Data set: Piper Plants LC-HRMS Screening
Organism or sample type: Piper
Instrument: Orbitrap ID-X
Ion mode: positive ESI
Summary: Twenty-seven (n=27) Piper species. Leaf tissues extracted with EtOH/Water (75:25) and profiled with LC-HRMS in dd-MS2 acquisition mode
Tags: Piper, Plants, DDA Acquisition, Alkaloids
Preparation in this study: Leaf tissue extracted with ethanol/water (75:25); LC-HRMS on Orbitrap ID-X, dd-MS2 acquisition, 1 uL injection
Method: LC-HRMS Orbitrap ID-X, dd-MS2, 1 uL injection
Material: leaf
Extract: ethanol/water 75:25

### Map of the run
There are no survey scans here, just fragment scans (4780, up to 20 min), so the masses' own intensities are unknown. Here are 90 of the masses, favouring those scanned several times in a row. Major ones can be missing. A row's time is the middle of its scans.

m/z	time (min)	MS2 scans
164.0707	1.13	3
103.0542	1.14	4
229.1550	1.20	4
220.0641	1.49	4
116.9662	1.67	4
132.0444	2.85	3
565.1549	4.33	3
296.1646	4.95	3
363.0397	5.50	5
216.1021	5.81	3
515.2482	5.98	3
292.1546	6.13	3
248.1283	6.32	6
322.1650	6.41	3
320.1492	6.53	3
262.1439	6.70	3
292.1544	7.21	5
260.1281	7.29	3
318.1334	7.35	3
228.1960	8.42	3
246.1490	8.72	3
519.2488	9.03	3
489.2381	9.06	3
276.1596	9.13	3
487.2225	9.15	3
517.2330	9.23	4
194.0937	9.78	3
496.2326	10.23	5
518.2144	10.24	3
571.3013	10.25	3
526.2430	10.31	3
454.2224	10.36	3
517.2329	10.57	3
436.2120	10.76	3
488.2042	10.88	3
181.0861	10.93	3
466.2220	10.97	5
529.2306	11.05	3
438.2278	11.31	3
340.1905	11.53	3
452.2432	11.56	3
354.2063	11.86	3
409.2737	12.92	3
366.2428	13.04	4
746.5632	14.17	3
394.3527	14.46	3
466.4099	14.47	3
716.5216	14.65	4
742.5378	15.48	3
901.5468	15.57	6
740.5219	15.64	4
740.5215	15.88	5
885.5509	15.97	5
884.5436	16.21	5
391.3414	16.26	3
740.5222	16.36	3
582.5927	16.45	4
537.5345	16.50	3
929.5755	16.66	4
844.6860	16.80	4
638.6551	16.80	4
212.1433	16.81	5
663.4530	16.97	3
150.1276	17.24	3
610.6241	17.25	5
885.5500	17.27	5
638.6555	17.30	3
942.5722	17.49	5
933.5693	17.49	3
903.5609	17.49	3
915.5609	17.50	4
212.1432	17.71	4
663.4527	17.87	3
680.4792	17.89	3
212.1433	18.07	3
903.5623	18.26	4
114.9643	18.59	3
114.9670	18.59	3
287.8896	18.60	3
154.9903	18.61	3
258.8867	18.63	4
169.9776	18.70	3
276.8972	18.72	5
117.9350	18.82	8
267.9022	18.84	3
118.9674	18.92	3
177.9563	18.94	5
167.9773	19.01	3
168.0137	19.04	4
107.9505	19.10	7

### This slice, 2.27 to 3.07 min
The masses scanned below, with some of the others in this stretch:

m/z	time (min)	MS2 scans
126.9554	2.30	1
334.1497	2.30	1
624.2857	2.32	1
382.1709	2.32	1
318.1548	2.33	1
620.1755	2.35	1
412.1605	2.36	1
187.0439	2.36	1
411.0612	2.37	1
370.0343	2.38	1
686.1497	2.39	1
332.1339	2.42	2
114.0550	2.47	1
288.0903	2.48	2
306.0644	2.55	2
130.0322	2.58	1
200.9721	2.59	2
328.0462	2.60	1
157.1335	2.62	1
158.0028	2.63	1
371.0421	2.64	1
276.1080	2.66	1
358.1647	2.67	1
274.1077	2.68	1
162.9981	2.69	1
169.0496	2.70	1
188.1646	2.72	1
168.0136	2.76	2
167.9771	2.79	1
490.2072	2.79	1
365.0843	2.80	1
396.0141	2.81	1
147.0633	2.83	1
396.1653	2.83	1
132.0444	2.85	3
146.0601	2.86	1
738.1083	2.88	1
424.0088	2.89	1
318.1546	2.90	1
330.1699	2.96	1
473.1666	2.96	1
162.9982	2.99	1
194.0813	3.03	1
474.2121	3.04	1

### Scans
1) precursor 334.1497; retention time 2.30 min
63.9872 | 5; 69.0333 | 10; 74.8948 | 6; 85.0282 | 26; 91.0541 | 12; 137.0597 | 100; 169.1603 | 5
Likely formula C14H20O8 ([M+NH4]+, ion C14H24NO8+). (p = 0.96).
Peak assignments:
- 137.0597 C8H9O2+
- 91.0541 C7H7+
- 85.0282 C4H5O2+
- 69.0333 C4H5O+
Candidates for C14H20O8 [M+NH4]+, with the chance of each:
- 20% 2-Hydroxy-4-(2-hydroxyethyl)phenyl-beta-D-glucopyranoside, OCCc1ccc(OC2OC(CO)C(O)C(O)C2O)c(O)c1
- 9% Cimidahurinine, OCCc1ccc(O)c(OC2OC(CO)C(O)C(O)C2O)c1
- 71% not listed

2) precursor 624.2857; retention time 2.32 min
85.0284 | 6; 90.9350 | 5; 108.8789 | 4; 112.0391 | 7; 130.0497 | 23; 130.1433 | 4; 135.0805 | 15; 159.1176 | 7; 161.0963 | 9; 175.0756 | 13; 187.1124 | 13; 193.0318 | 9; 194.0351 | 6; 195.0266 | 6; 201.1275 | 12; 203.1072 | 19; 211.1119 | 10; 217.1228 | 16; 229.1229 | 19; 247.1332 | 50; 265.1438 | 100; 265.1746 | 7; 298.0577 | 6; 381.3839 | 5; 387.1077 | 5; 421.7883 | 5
Best ion formula, uncertain: C27H46NO15+. (p = 0.68).
Peak assignments:
- 265.1438 C15H21O4+
- 247.1332 C15H19O3+
- 217.1228 C14H17O2+
- 211.1119 C15H15O+
- 203.1072 C13H15O2+
- 201.1275 C14H17O+
- 175.0756 C11H11O2+
- 161.0963 C11H13O+
- 135.0805 C9H11O+
- 85.0284 C4H5O2+

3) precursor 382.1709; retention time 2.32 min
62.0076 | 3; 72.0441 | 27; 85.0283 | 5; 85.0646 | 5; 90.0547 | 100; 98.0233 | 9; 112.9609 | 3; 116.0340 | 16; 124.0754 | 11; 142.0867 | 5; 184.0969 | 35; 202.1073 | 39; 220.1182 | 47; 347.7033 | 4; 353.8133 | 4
Ion formula C15H28NO10+; adduct and structure open. (p = 1.00).
Peak assignments:
- 220.1182 C9H18NO5+
- 202.1073 C9H16NO4+
- 184.0969 C9H14NO3+
- 142.0867 C7H12NO2+
- 124.0754 C7H10NO+
- 116.0340 C4H6NO3+
- 98.0233 C4H4NO2+
- 90.0547 C3H8NO2+
- 85.0646 C5H9O+
- 85.0283 C4H5O2+
- 72.0441 C3H6NO+

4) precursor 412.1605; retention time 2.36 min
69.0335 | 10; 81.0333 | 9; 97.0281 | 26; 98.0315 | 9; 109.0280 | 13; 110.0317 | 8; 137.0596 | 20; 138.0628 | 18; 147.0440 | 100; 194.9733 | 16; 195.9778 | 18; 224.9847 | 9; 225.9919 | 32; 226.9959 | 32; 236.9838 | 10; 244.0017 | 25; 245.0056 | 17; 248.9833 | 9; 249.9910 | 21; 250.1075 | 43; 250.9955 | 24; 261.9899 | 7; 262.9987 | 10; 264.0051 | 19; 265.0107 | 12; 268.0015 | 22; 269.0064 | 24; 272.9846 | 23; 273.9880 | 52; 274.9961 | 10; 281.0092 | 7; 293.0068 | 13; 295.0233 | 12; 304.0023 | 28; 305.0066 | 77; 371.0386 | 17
Mass differences fit C6H10O5 to 250.1075. Low-mass fragments fit 137.0596 C8H9O2+, 109.0280 C6H5O2+, 97.0281 C5H5O2+, 81.0333 C5H5O+, 69.0335 C4H5O+.

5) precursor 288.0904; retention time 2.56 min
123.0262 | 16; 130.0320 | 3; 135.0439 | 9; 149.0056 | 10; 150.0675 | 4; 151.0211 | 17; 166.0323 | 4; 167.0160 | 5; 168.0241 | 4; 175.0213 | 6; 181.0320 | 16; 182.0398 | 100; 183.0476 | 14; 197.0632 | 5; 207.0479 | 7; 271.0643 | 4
Ion formula C12H18NO5S+; adduct and structure open. (p = 0.91).
Peak assignments:
- 207.0479 C11H11O2S+
- 197.0632 C10H13O2S+
- 183.0476 C9H11O2S+
- 182.0398 C9H10O2S+•
- 181.0320 C9H9O2S+
- 175.0213 C10H7OS+
- 167.0160 C8H7O2S+
- 166.0323 C8H8NOS+
- 151.0211 C8H7OS+
- 149.0056 C8H5OS+
- 135.0439 C8H7O2+
- 123.0262 C7H7S+

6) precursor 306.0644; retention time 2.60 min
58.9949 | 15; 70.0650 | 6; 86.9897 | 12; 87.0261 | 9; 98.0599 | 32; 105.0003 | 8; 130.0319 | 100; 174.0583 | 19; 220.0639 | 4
Formula C11H15NO7S ([M+H]+), rings plus double bonds: 5. No structure assigned.
Peak assignments:
- 220.0639 C8H14NO4S+
- 174.0583 C7H12NO2S+
- 130.0319 C5H8NOS+
- 105.0003 C3H5O2S+
- 98.0599 C5H8NO+
- 87.0261 C4H7S+
- 86.9897 C3H3OS+
- 70.0650 C4H8N+
- 58.9949 C2H3S+

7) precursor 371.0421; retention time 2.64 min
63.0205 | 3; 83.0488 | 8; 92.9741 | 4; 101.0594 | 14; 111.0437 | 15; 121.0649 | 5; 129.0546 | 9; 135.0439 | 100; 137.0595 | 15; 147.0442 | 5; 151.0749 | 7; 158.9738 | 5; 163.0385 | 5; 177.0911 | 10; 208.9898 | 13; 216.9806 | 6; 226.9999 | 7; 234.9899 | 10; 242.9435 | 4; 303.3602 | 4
Mass differences fit C6H10O5 to 208.9898. Low-mass fragments fit 137.0595 C8H9O2+, 129.0546 C6H9O3+, 121.0649 C8H9O+, 111.0437 C6H7O2+, 101.0594 C5H9O2+, 83.0488 C5H7O+. Ranked ion formulas (unconfirmed): C15H15O9S+, score 0.13.

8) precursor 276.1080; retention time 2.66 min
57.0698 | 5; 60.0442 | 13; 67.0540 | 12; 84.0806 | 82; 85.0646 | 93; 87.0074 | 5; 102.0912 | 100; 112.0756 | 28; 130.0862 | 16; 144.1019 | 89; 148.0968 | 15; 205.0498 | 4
Ion formula C11H18NO7+; adduct and structure open. (p = 0.97).
Peak assignments:
- 205.0498 C11H9O4+
- 148.0968 C6H14NO3+
- 144.1019 C7H14NO2+
- 130.0862 C6H12NO2+
- 112.0756 C6H10NO+
- 102.0912 C5H12NO+
- 87.0074 C3H3O3+
- 85.0646 C5H9O+
- 84.0806 C5H10N+
- 67.0540 C5H7+
- 60.0442 C2H6NO+
- 57.0698 C4H9+

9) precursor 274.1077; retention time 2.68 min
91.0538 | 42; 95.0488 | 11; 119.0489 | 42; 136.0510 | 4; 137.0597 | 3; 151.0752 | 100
Best ion formula, uncertain: C15H16NO4+. (p = 0.85).
Peak assignments:
- 151.0752 C9H11O2+
- 119.0489 C8H7O+
- 95.0488 C6H7O+
- 91.0538 C7H7+

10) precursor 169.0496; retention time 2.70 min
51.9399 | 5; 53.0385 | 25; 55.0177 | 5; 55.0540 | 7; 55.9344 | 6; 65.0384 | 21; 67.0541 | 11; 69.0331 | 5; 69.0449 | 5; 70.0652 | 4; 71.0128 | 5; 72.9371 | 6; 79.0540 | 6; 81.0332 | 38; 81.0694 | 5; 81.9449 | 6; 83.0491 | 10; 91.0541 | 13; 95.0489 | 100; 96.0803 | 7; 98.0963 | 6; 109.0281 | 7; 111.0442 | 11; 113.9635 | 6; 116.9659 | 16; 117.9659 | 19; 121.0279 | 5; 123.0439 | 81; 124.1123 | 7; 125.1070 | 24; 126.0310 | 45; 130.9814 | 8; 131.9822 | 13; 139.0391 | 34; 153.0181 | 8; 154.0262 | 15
Ion formula C8H9O4+; adduct and structure open. (p = 1.00).
Peak assignments:
- 154.0262 C7H6O4+•
- 153.0181 C7H5O4+
- 139.0391 C7H7O3+
- 126.0310 C6H6O3+•
- 123.0439 C7H7O2+
- 121.0279 C7H5O2+
- 111.0442 C6H7O2+
- 109.0281 C6H5O2+
- 95.0489 C6H7O+
- 91.0541 C7H7+
- 83.0491 C5H7O+
- 81.0694 C6H9+
- 81.0332 C5H5O+
- 79.0540 C6H7+
- 71.0128 C3H3O2+
- 69.0331 C4H5O+
- 67.0541 C5H7+
- 65.0384 C5H5+
- 55.0540 C4H7+
- 55.0177 C3H3O+
- 53.0385 C4H5+

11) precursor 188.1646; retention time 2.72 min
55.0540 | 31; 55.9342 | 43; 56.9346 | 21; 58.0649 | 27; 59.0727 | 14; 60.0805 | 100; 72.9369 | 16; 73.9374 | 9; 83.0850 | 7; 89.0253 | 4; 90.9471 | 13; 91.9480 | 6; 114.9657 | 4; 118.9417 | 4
Ion formula C10H22NO2+; adduct and structure open. (p = 0.99).
Peak assignments:
- 83.0850 C6H11+
- 60.0805 C3H10N+
- 58.0649 C3H8N+
- 55.0540 C4H7+

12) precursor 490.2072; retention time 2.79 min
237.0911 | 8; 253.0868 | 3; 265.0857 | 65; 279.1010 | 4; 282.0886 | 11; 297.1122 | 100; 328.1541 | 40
Likely formula C25H31NO9 ([M+H]+, ion C25H32NO9+). (p = 0.97).
Peak assignments:
- 328.1541 C19H22NO4+
- 297.1122 C18H17O4+
- 282.0886 C17H14O4+•
- 279.1010 C18H15O3+
- 265.0857 C17H13O3+
- 237.0911 C16H13O2+

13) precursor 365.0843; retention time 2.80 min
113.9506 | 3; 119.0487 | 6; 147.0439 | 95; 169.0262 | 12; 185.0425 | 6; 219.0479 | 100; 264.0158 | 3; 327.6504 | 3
Likely formula C15H18O9 ([M+Na]+, ion C15H18NaO9+). (p = 0.97).
Peak assignments:
- 219.0479 C6H12NaO7+
- 185.0425 C6H10NaO5+
- 169.0262 C9H6NaO2+
- 147.0439 C9H7O2+
- 119.0487 C8H7O+
Candidates for C15H18O9 [M+Na]+, with the chance of each:
- 9% O=C(C=Cc1ccc(O)cc1)OC(=O)C(O)C(O)C(O)C(O)CO
- 7% O=C(C=Cc1ccc(O)cc1)OC(C(=O)O)C(O)C(O)C(O)CO (in silico)
- 3% O=C(C=Cc1ccc(O)cc1)OOCC1OC(O)C(O)C(O)C1O (in silico)
- 81% not listed

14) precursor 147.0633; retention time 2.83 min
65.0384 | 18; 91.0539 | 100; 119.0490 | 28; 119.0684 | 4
Best ion formula, uncertain: C9H8NO+. What was isolated is the M+1 isotope of that ion. (p = 0.88)

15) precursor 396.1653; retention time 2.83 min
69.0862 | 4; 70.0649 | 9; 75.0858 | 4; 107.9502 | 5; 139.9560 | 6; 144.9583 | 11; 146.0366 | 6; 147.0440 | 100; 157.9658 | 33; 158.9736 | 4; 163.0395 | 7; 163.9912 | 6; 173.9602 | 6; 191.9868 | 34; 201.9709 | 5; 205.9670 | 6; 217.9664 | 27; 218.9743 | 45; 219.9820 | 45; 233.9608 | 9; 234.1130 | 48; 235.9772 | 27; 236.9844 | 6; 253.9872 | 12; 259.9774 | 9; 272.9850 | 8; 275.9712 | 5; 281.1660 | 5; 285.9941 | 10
Best ion formula, uncertain: C19H26NO8+. Some main peaks are unassigned, so the spectrum may be mixed.

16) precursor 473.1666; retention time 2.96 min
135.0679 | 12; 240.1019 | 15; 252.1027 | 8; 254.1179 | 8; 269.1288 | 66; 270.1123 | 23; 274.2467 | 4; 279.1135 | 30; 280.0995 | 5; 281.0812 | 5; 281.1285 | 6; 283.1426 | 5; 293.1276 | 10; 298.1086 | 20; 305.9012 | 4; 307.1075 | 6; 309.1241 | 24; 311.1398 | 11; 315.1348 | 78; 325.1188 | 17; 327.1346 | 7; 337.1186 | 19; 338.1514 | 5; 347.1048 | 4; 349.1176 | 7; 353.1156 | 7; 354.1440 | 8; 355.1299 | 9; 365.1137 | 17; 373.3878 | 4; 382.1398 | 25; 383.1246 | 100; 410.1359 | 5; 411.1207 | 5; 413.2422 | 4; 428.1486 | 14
Likely formula C22H24N4O8 ([M+H]+, ion C22H25N4O8+).

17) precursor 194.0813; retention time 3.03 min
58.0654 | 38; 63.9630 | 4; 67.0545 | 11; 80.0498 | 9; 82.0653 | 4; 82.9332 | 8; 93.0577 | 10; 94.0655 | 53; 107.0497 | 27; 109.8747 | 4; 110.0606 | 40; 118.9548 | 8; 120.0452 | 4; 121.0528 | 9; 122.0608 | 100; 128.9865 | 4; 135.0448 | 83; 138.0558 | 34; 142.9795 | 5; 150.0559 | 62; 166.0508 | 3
Ion formula C10H12NO3+; adduct and structure open. This scan alone may not settle the call. (p = 0.97).
Peak assignments:
- 122.0608 C7H8NO+
- 110.0606 C6H8NO+
- 107.0497 C7H7O+
- 94.0655 C6H8N+
- 93.0577 C6H7N+•
- 80.0498 C5H6N+
- 67.0545 C5H7+
- 58.0654 C3H8N+

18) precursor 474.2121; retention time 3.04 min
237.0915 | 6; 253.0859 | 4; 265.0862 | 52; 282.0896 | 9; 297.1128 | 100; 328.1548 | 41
Likely formula C25H31NO8 ([M+H]+, ion C25H32NO8+).

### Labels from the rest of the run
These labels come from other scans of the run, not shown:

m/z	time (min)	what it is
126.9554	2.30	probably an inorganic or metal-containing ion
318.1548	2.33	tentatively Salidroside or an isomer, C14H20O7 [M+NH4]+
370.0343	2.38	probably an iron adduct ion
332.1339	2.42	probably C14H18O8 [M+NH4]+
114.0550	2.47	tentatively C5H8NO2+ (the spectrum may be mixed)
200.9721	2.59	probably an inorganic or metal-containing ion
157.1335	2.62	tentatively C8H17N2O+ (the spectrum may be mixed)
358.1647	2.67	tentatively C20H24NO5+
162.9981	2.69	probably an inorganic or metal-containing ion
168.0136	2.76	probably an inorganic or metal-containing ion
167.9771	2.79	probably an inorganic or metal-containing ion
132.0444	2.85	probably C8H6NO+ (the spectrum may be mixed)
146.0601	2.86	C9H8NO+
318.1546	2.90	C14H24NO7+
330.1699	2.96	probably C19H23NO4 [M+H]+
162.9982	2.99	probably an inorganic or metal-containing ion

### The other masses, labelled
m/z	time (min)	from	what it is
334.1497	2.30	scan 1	probably C14H20O8 [M+NH4]+
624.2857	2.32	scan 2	tentatively C27H46NO15+
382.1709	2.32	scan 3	C15H28NO10+
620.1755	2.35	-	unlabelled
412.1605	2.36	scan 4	unlabelled
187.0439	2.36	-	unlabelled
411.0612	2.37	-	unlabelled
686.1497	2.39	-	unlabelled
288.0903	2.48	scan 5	C12H18NO5S+
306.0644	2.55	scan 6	probably C11H15NO7S [M+H]+
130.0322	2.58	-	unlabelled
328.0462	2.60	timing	probably [M+Na]+ of the molecule that gives 306.0644 (C11H15NO7S)
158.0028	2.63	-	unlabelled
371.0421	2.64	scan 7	unlabelled
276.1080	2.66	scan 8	C11H18NO7+
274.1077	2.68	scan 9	tentatively C15H16NO4+
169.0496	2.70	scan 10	C8H9O4+
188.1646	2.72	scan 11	C10H22NO2+
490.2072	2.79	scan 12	probably C25H31NO9 [M+H]+
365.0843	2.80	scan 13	probably C15H18O9 [M+Na]+
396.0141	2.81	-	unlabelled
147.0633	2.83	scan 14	perhaps an isotope peak of C9H8NO+
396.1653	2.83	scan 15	tentatively C19H26NO8+ (the spectrum may be mixed)
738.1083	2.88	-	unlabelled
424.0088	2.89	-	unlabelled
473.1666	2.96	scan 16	probably C22H24N4O8 [M+H]+
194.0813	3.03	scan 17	probably C10H12NO3+
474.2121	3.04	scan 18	probably C25H31NO8 [M+H]+

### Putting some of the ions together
- At 2.55 min, 2 masses probably come from one molecule, C11H15NO7S: 306.0644 [M+H]+ and 328.0462 [M+Na]+.